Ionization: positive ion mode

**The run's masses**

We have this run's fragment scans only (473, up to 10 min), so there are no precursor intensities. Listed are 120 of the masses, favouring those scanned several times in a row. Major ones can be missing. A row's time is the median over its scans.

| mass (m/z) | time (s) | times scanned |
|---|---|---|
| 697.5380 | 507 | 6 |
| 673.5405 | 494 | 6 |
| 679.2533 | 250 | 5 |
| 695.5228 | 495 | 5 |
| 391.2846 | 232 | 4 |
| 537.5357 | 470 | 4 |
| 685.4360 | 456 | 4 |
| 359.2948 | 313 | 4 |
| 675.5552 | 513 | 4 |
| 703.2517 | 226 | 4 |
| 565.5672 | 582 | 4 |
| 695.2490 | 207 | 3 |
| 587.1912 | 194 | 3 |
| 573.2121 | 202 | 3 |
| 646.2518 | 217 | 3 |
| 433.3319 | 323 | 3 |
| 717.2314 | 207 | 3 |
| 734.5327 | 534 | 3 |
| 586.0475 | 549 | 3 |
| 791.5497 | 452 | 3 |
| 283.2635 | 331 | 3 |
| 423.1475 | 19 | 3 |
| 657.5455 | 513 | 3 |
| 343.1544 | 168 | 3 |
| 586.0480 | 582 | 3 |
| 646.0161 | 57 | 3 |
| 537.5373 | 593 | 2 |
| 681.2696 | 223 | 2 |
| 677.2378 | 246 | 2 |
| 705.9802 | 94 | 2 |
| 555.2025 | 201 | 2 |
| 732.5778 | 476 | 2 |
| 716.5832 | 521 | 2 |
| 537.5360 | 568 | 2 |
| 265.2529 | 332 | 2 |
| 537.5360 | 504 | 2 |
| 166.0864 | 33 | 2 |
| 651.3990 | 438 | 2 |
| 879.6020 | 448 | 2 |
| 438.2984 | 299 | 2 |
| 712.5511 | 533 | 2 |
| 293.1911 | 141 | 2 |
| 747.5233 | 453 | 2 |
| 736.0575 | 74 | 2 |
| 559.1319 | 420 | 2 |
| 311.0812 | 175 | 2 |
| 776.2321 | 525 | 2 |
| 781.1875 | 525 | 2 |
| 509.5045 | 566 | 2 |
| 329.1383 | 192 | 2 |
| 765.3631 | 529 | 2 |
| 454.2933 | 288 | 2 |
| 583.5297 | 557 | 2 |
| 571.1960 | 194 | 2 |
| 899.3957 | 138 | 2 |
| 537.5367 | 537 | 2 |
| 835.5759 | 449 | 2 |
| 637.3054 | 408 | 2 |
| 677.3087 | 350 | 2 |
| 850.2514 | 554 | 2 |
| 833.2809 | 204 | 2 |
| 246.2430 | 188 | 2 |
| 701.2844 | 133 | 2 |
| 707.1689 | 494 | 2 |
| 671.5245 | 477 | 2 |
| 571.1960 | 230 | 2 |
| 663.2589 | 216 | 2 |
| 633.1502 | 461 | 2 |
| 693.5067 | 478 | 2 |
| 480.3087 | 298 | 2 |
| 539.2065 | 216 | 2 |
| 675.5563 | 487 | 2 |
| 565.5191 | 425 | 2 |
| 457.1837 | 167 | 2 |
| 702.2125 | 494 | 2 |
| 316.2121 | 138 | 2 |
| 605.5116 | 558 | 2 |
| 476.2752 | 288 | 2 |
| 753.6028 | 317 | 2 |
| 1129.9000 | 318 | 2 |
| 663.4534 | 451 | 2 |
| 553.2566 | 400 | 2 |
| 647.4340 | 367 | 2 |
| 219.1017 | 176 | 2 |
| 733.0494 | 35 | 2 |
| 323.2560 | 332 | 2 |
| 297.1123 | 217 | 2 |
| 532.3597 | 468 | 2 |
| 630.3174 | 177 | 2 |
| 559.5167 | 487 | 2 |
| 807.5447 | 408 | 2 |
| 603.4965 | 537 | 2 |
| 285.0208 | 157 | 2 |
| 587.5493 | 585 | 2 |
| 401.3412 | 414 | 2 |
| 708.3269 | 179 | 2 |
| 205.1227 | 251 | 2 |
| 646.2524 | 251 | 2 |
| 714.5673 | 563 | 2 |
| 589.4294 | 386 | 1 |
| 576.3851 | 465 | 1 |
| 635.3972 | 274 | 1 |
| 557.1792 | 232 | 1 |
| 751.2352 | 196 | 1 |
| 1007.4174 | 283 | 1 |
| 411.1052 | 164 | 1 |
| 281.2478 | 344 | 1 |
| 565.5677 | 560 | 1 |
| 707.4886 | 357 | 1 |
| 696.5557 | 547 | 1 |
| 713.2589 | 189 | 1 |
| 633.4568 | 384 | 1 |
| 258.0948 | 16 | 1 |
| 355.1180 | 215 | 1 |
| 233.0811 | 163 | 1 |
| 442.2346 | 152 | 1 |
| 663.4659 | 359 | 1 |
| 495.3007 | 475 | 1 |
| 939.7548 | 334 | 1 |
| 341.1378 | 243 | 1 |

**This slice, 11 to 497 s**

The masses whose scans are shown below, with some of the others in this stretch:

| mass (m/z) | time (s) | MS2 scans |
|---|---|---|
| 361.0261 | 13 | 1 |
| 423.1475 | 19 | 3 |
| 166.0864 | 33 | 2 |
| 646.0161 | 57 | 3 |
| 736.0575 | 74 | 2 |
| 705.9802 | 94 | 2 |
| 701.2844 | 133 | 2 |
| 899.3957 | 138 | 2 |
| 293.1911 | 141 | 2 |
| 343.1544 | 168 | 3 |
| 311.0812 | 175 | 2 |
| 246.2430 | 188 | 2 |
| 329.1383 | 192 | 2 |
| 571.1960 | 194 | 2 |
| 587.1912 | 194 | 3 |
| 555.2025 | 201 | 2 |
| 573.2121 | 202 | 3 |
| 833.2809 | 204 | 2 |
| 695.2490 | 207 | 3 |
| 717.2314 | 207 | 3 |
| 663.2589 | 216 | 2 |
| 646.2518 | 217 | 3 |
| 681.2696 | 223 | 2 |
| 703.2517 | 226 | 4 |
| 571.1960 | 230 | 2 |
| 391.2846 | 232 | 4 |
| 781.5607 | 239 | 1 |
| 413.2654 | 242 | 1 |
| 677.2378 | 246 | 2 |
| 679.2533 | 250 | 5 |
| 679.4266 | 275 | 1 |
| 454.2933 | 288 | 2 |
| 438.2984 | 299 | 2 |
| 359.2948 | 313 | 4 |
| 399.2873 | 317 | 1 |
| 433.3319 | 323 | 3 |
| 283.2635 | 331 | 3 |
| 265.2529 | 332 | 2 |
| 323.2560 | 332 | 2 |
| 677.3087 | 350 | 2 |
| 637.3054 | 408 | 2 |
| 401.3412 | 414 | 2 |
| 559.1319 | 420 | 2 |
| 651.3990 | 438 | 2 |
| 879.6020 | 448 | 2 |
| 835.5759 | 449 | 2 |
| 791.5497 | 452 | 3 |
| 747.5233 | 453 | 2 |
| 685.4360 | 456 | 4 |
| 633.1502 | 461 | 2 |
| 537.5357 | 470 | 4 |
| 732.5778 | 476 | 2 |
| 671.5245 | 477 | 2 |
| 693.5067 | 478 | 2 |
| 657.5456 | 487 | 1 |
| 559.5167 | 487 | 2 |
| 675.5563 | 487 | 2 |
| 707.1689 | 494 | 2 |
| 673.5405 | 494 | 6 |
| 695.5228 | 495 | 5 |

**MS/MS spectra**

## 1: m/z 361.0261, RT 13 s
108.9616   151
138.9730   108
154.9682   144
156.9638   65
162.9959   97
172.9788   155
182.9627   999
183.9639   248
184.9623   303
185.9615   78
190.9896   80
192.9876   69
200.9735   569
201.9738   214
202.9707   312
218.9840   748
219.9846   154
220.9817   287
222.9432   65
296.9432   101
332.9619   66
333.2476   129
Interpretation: Reads as inorganic or metal-containing ion.

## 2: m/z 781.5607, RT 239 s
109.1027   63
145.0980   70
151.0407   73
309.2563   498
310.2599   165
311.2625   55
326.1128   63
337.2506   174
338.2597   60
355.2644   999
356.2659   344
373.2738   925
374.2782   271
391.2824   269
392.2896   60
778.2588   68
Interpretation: Ion formula C48H77O8+; adduct and structure open. A better scan would help confirm this.
Fragment ions:
  355.2644: C24H35O2+
  373.2738: C24H37O3+

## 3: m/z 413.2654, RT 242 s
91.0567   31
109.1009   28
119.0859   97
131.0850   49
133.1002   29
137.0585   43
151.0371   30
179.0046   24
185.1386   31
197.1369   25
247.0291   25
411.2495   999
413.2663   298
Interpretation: Ion formula C24H38NaO4+; adduct and structure open. A better scan would help confirm this.

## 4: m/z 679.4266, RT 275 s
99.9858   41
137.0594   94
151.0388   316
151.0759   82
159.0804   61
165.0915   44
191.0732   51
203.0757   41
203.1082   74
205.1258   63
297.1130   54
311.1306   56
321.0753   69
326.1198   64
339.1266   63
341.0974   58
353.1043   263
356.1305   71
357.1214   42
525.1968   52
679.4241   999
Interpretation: Fragments with one fitting formula: 165.0915 C10H13O2+, 151.0759 C9H11O2+.

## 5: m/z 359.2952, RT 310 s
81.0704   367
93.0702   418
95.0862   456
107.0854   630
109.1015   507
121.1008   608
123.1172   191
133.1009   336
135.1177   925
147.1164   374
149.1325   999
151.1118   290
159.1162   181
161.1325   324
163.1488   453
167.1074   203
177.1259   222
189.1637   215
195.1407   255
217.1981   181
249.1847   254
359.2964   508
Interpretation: Tentatively Lithocholic acid, CC(CCC(=O)O)C1CCC2C3CCC4CC(O)CCC4(C)C3CCC12C (C24H40O3, [M+H-H2O]+). Class: Steroids and steroid derivatives.
Fragment ions:
  81.0704: C6H9+
  93.0702: C7H9+
  95.0862: C7H11+
  107.0854: C8H11+
  109.1015: C8H13+
  121.1008: C9H13+
  123.1172: C9H15+
  133.1009: C10H13+
  135.1177: C10H15+
  147.1164: C11H15+
  149.1325: C11H17+
  151.1118: C10H15O+
  159.1162: C12H15+
  161.1325: C12H17+ (C12H22O2 lost)
  163.1488: C12H19+ (C12H20O2 lost)
  167.1074: C10H15O2+ (C14H24 lost)
  189.1637: C14H21+ (C10H18O2 lost)
  249.1847: C16H25O2+ (C8H14 lost)
  359.2964: C24H39O2+ (precursor)
Ranked candidates for C24H40O3 [M+H-H2O]+:
  Lithocholic acid, CC(CCC(=O)O)C1CCC2C3CCC4CC(O)CCC4(C)C3CCC12C (0.60)
  CC(CCC(=O)O)C1CCC2C3CCC4CCCC(O)C4(C)C3CCC12C (0.04)
  7alpha-Hydroxy-5beta-cholan-24-oic Acid, CC(CCC(=O)O)C1CCC2C3C(O)CC4CCCCC4(C)C3CCC12C (0.03)
  other (0.33)

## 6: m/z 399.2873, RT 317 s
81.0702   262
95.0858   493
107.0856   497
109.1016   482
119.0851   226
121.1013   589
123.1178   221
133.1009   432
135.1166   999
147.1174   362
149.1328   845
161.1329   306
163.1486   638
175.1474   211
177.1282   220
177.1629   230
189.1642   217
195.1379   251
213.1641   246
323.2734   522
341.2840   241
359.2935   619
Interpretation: Appears at about the same time as scan 5, and together they fit one molecule, C24H40O3, as [M+H-H2O]+ there and [M+Na]+ here. [M+Na]+, C24H40O3, CC(CCC(=O)O)C1CCC2C3CCC4CC(O)CCC4(C)C3CCC12C, Lithocholic acid [level 2].
Fragment ions:
  95.0858: C7H11+
  107.0856: C8H11+
  109.1016: C8H13+
  119.0851: C9H11+
  121.1013: C9H13+
  123.1178: C9H15+
  133.1009: C10H13+
  135.1166: C10H15+
  147.1174: C11H15+
  149.1328: C11H17+
  161.1329: C12H17+
  163.1486: C12H19+
  175.1474: C13H19+
  177.1282: C12H17O+
  177.1629: C13H21+
  189.1642: C14H21+
  195.1379: C12H19O2+
  213.1641: C16H21+
  323.2734: C24H35+
  341.2840: C24H37O+

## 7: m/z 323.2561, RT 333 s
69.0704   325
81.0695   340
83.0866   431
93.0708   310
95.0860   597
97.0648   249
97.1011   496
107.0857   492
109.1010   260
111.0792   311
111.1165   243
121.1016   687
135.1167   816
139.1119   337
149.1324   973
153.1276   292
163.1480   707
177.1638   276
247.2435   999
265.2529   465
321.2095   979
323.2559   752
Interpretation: Tentative composition C18H36NaO3+.
Fragment ions:
  69.0704: C5H9+
  81.0695: C6H9+
  93.0708: C7H9+
  95.0860: C7H11+
  97.0648: C6H9O+
  97.1011: C7H13+
  107.0857: C8H11+
  109.1010: C8H13+
  111.1165: C8H15+
  121.1016: C9H13+
  135.1167: C10H15+
  139.1119: C9H15O+
  149.1324: C11H17+
  153.1276: C10H17O+
  163.1480: C12H19+
  177.1638: C13H21+
  265.2529: C18H33O+
  323.2559: C18H36NaO3+ (precursor)
Ranked candidates for C18H36O3 [M+Na]+:
  18-hydroxyoctadecanoic acid, O=C(O)CCCCCCCCCCCCCCCCCO (0.24)
  10(S)-Hydroxyoctadecanoic acid, CCCCCCCCC(O)CCCCCCCCC(=O)O (0.11)
  9-hydroxy-octadecanoate, CCCCCCCCCC(O)CCCCCCCC(=O)O (0.04)
  11-Hydroxystearic acid, CCCCCCCC(O)CCCCCCCCCC(=O)O (0.04)
  other (0.57)

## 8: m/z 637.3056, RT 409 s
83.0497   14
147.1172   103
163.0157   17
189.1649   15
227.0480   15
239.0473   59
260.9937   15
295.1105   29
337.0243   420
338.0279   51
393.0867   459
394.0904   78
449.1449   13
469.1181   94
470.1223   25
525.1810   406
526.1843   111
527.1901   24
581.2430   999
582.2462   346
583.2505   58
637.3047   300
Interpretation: Tentative composition C33H51O8P2+.
Fragment ions:
  147.1172: C11H15+
  239.0473: C11H12O4P+
  337.0243: C11H15O8P2+
  393.0867: C15H23O8P2+
  469.1181: C21H27O8P2+ (C12H24 lost)
  525.1810: C25H35O8P2+ (C8H16 lost)
  581.2430: C29H43O8P2+ (C4H8 lost)
  637.3047: C33H51O8P2+ (precursor)
Ranked candidates for C33H50O8P2 [M+H]+:
  CC(C)(C)c1ccc(OP2(=O)OCC3(CO2)COP(=O)(Oc2ccc(C(C)(C)C)cc2C(C)(C)C)OC3)c(C(C)(C)C)c1 (0.47)
  other (0.53)

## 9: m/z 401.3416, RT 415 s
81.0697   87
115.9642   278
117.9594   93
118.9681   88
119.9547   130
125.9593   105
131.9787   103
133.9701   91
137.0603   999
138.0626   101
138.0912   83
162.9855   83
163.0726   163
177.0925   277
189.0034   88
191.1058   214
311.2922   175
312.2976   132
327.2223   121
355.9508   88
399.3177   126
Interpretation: Tentative composition C27H45O2+.

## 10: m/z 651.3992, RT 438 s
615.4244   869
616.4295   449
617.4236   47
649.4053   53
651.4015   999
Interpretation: Ion C35H61ClNaO7+, likely [M+Na]+ of C35H61ClO7; structure open.
Fragment ions:
  615.4244: C35H60NaO7+ (HCl lost)
  616.4295: C35H61NaO7+•
  651.4015: C35H61ClNaO7+ (precursor)
Ranked candidates for C35H61ClO7 [M+Na]+:
  CCC(CCC(C)C1CCC2C3CC(Cl)C4(O)CC(OC5OC(CO)C(O)C(O)C5O)CCC4(C)C3CCC12C)C(C)C (0.46)
  other (0.54)

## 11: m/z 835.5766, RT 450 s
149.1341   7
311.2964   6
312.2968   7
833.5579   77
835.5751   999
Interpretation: Tentative composition C42H84NaO14+. Another ion of the same compound would help confirm this.

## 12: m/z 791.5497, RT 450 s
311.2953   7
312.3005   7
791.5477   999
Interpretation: Tentatively CCCCCCCCCCCCCCCCCC(=O)OCCOCCOCCOCCOCCOCCOCCOCCOCCOCCOCCO or a related isomer (C40H80O13, [M+Na]+). Another ion of the same compound would help confirm this.
Fragment ions:
  311.2953: C20H39O2+
  791.5477: C40H80NaO13+ (precursor)

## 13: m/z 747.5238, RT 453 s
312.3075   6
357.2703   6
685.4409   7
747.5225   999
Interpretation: Tentative composition C38H76NaO12+. A better scan would help confirm this.

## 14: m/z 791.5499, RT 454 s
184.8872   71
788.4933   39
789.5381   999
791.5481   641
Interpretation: Ion formula C40H80NaO13+; adduct and structure open. Another ion of the same compound would help confirm this.

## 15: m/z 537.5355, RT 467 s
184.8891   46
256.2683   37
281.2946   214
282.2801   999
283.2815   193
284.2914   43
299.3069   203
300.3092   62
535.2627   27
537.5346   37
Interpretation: Tentatively N-[2-(hexadecanoylamino)ethyl]hexadecanamide, CCCCCCCCCCCCCCCC(=O)NCCNC(=O)CCCCCCCCCCCCCCC or a related isomer (C34H68N2O2, [M+H]+). Class: Fatty Acyls.
Fragment ions:
  281.2946: C18H37N2+
  282.2801: C18H36NO+
  299.3069: C18H39N2O+
  537.5346: C34H69N2O2+ (precursor)

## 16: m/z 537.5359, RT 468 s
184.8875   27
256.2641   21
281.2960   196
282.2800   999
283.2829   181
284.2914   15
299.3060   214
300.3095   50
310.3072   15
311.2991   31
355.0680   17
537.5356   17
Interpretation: Tentatively N-[2-(hexadecanoylamino)ethyl]hexadecanamide, CCCCCCCCCCCCCCCC(=O)NCCNC(=O)CCCCCCCCCCCCCCC or a related isomer (C34H68N2O2, [M+H]+).
Fragment ions:
  281.2960: C18H37N2+
  282.2800: C18H36NO+
  299.3060: C18H39N2O+
  537.5356: C34H69N2O2+ (precursor)

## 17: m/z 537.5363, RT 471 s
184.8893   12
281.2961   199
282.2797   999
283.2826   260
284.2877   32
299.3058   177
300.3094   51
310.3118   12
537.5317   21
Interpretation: Tentatively N-[2-(hexadecanoylamino)ethyl]hexadecanamide, CCCCCCCCCCCCCCCC(=O)NCCNC(=O)CCCCCCCCCCCCCCC or a related isomer (C34H68N2O2, [M+H]+).
Fragment ions:
  281.2961: C18H37N2+
  282.2797: C18H36NO+
  299.3058: C18H39N2O+
  537.5317: C34H69N2O2+ (precursor)

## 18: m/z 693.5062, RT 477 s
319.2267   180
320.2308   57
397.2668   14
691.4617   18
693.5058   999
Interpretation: Tentative composition C40H65N6O4+.
Fragment ions:
  319.2267: C20H31O3+
  693.5058: C40H65N6O4+ (precursor)
Ranked candidates for C40H65N6O4 [M]+:
  CCCCCCCC1CC2CCC3C(C(=O)OCCCCOC(=O)C4=C(C)NC5=[N+]6C(CCC46)CC(CCCCCCC)N5)=C(C)NC(=N1)N23 (0.10)
  other (0.90)

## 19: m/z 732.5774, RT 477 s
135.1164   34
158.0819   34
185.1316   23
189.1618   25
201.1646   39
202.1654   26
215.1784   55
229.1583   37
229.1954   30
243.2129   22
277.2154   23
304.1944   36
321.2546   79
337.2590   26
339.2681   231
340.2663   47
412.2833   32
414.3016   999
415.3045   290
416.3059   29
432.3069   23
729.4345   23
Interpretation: Ion C44H78NO7+, likely [M+H]+ of C44H77NO7; structure open.
Fragment ions:
  339.2681: C24H35O+
  414.3016: C26H40NO3+
Ranked candidates for C44H77NO7 [M+H]+:
  CCCCCCC(O)CCCCCCCCCCC(=O)OC1CCC2(C)C(CCC3C2CC(O)C2(C)C(C(C)CCC(=O)NCC(=O)O)CCC32)C1 (in silico) (0.16)
  other (0.84)

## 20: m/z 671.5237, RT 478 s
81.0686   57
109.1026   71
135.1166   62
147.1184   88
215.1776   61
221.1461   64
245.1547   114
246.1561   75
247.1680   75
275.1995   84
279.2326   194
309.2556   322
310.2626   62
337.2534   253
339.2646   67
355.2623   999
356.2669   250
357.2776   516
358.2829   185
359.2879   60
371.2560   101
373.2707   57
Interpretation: Ion C42H71O6+, likely [M+H]+ of C42H70O6; structure open. A better scan would help confirm this.
Fragment ions:
  135.1166: C10H15+
  245.1547: C16H21O2+
  279.2326: C18H31O2+
  337.2534: C24H33O+
  355.2623: C24H35O2+

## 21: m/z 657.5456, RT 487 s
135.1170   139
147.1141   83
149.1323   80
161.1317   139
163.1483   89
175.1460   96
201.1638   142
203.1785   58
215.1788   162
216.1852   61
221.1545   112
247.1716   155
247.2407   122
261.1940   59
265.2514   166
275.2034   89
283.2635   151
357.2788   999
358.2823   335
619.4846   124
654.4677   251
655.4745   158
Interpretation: Ion C42H73O5+, likely [M+H]+ of C42H72O5; structure open. A better scan would help confirm this.
Fragment ions:
  135.1170: C10H15+
  149.1323: C11H17+
  161.1317: C12H17+
  163.1483: C12H19+
  201.1638: C15H21+
  215.1788: C16H23+
  221.1545: C14H21O2+
  283.2635: C18H35O2+
  357.2788: C24H37O2+
Ranked candidates for C42H72O5 [M+H]+:
  CCCCCCCCC=CCCCCCCCC(=O)OC1CCC2(C)C(C1)CC(O)C1C2CCC2(C)C(C(C)CCC(=O)O)CCC12 (in silico) (0.08)
  CCCCCCCCC=CCCCCCCCC(=O)OC1CCC2(C)C(CCC3C2CC(O)C2(C)C(C(C)CCC(=O)O)CCC32)C1 (0.07)
  CCCCCCCCC=CCCCCCCCC(=O)OC1CC2CC(O)CCC2(C)C2CCC3(C)C(C(C)CCC(=O)O)CCC3C12 (0.04)
  other (0.81)

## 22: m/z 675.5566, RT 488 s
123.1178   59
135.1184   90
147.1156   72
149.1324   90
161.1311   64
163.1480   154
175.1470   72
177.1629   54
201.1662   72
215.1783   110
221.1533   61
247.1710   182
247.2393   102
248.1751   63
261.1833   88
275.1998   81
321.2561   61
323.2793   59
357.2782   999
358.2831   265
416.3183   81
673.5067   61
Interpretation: Ion C42H75O6+, likely [M+H]+ of C42H74O6; structure open. A better scan would help confirm this.
Fragment ions:
  123.1178: C9H15+
  149.1324: C11H17+
  163.1480: C12H19+
  221.1533: C14H21O2+
  275.1998: C18H27O2+
  357.2782: C24H37O2+
Ranked candidates for C42H74O6 [M+H]+:
  CCCCCCC(O)CCCCCCCCCCC(=O)OC1CCC2(C)C(C1)CC(O)C1C2CCC2(C)C(C(C)CCC(=O)O)CCC12 (in silico) (0.11)
  CCCCCCCCCCCCCCCCCC(=O)OC1CCC2(C)C(C1)CC(O)C1C2CC(O)C2(C)C(C(C)CCC(=O)O)CCC12 (0.04)
  other (0.85)

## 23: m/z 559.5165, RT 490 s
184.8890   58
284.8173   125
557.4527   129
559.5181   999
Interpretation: Tentative composition C34H68N2NaO2+. Another ion of the same compound would help confirm this.

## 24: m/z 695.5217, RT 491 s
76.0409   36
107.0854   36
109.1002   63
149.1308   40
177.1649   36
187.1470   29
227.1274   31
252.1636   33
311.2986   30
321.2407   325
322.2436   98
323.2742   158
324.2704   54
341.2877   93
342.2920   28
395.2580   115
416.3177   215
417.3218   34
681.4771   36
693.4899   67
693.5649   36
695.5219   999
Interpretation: Tentative composition C42H72NaO6+. A better scan would help confirm this.

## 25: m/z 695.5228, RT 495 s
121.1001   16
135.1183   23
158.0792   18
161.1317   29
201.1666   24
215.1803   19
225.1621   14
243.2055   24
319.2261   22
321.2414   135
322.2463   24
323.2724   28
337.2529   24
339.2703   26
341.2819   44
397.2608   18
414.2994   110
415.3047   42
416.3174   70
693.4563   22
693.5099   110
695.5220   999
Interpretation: Tentative composition C42H72NaO6+. A better scan would help confirm this.
Fragment ions:
  161.1317: C12H17+
  215.1803: C16H23+
  319.2261: C20H31O3+
  321.2414: C18H34NaO3+
  323.2724: C24H35+
  337.2529: C24H33O+
  341.2819: C22H38NaO+
  695.5220: C42H72NaO6+ (precursor)

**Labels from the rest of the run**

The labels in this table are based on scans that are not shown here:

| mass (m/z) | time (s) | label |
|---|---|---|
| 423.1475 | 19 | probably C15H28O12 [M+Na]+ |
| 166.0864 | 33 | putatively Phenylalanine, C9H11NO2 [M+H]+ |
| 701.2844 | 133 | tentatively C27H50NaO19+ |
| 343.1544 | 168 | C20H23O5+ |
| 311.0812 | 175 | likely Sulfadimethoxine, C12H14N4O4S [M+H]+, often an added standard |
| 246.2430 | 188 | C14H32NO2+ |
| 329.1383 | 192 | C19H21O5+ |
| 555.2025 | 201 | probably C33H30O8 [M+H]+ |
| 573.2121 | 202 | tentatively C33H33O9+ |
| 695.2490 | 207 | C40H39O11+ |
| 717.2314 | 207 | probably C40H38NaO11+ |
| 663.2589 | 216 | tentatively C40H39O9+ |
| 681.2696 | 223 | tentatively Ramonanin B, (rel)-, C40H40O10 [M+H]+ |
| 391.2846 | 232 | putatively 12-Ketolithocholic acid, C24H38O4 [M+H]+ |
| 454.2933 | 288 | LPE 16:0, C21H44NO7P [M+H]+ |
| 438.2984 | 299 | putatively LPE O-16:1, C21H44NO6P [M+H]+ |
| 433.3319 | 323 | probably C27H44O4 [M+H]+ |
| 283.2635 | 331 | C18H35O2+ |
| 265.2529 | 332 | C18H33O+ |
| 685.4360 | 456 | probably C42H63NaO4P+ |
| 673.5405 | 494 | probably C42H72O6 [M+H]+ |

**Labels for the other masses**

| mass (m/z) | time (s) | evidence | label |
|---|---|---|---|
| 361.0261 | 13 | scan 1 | probably an inorganic or metal-containing ion |
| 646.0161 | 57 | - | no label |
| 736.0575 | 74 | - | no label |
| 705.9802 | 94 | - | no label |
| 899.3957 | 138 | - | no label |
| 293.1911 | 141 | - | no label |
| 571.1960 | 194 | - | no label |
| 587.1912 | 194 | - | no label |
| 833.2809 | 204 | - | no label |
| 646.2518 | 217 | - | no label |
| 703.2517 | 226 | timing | probably [M+Na]+ of the molecule that gives 681.2696 (tentatively Ramonanin B, (rel)-) |
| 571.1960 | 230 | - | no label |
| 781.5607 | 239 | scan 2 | probably C48H77O8+ |
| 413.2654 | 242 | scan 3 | probably C24H38NaO4+ |
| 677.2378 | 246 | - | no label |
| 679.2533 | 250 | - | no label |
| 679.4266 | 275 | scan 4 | no label |
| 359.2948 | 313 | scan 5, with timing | probably [M+H-H2O]+ of the molecule that gives 399.2873 (putatively Lithocholic acid) |
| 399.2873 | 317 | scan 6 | putatively Lithocholic acid, C24H40O3 [M+Na]+ |
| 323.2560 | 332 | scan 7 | tentatively C18H36NaO3+ |
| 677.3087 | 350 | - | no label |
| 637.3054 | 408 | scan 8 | tentatively C33H51O8P2+ |
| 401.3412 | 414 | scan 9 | tentatively C27H45O2+ |
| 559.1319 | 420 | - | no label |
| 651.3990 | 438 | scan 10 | probably C35H61ClO7 [M+Na]+ |
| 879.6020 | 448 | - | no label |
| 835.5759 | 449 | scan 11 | tentatively C42H84NaO14+ |
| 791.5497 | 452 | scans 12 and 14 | tentatively CCCCCCCCCCCCCCCCCC(=O)OCCOCCOCCOCCOCCOCCOCCOCCOCCOCCOCCO or an isomer, C40H80O13 [M+Na]+, usually a lab contaminant |
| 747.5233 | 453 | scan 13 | tentatively C38H76NaO12+ |
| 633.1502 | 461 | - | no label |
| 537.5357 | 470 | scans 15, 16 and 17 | tentatively N-[2-(hexadecanoylamino)ethyl]hexadecanamide or an isomer, C34H68N2O2 [M+H]+, usually a lab contaminant |
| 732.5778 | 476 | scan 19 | probably C44H77NO7 [M+H]+ |
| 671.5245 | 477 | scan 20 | probably C42H70O6 [M+H]+ |
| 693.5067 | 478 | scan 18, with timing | tentatively C40H65N6O4+, though it may just be [M+Na]+ of the molecule that gives 671.5245 (C42H70O6) |
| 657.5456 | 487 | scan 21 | probably C42H72O5 [M+H]+ |
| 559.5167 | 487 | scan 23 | tentatively C34H68N2NaO2+ |
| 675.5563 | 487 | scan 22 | probably C42H74O6 [M+H]+ |
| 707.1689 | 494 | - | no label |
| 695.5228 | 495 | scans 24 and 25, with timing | probably [M+Na]+ of the molecule that gives 673.5405 (C42H72O6) |

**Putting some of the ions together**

- At 223 s, 2 masses probably come from one molecule, tentatively Ramonanin B, (rel)- (C40H40O10): 681.2696 [M+H]+ and 703.2517 [M+Na]+.
- At 317 s, 2 masses probably come from one molecule, putatively Lithocholic acid (C24H40O3): 399.2873 [M+Na]+ and 359.2948 [M+H-H2O]+.
- At 494 s, 2 masses probably come from one molecule, C42H72O6: 673.5405 [M+H]+ and 695.5228 [M+Na]+.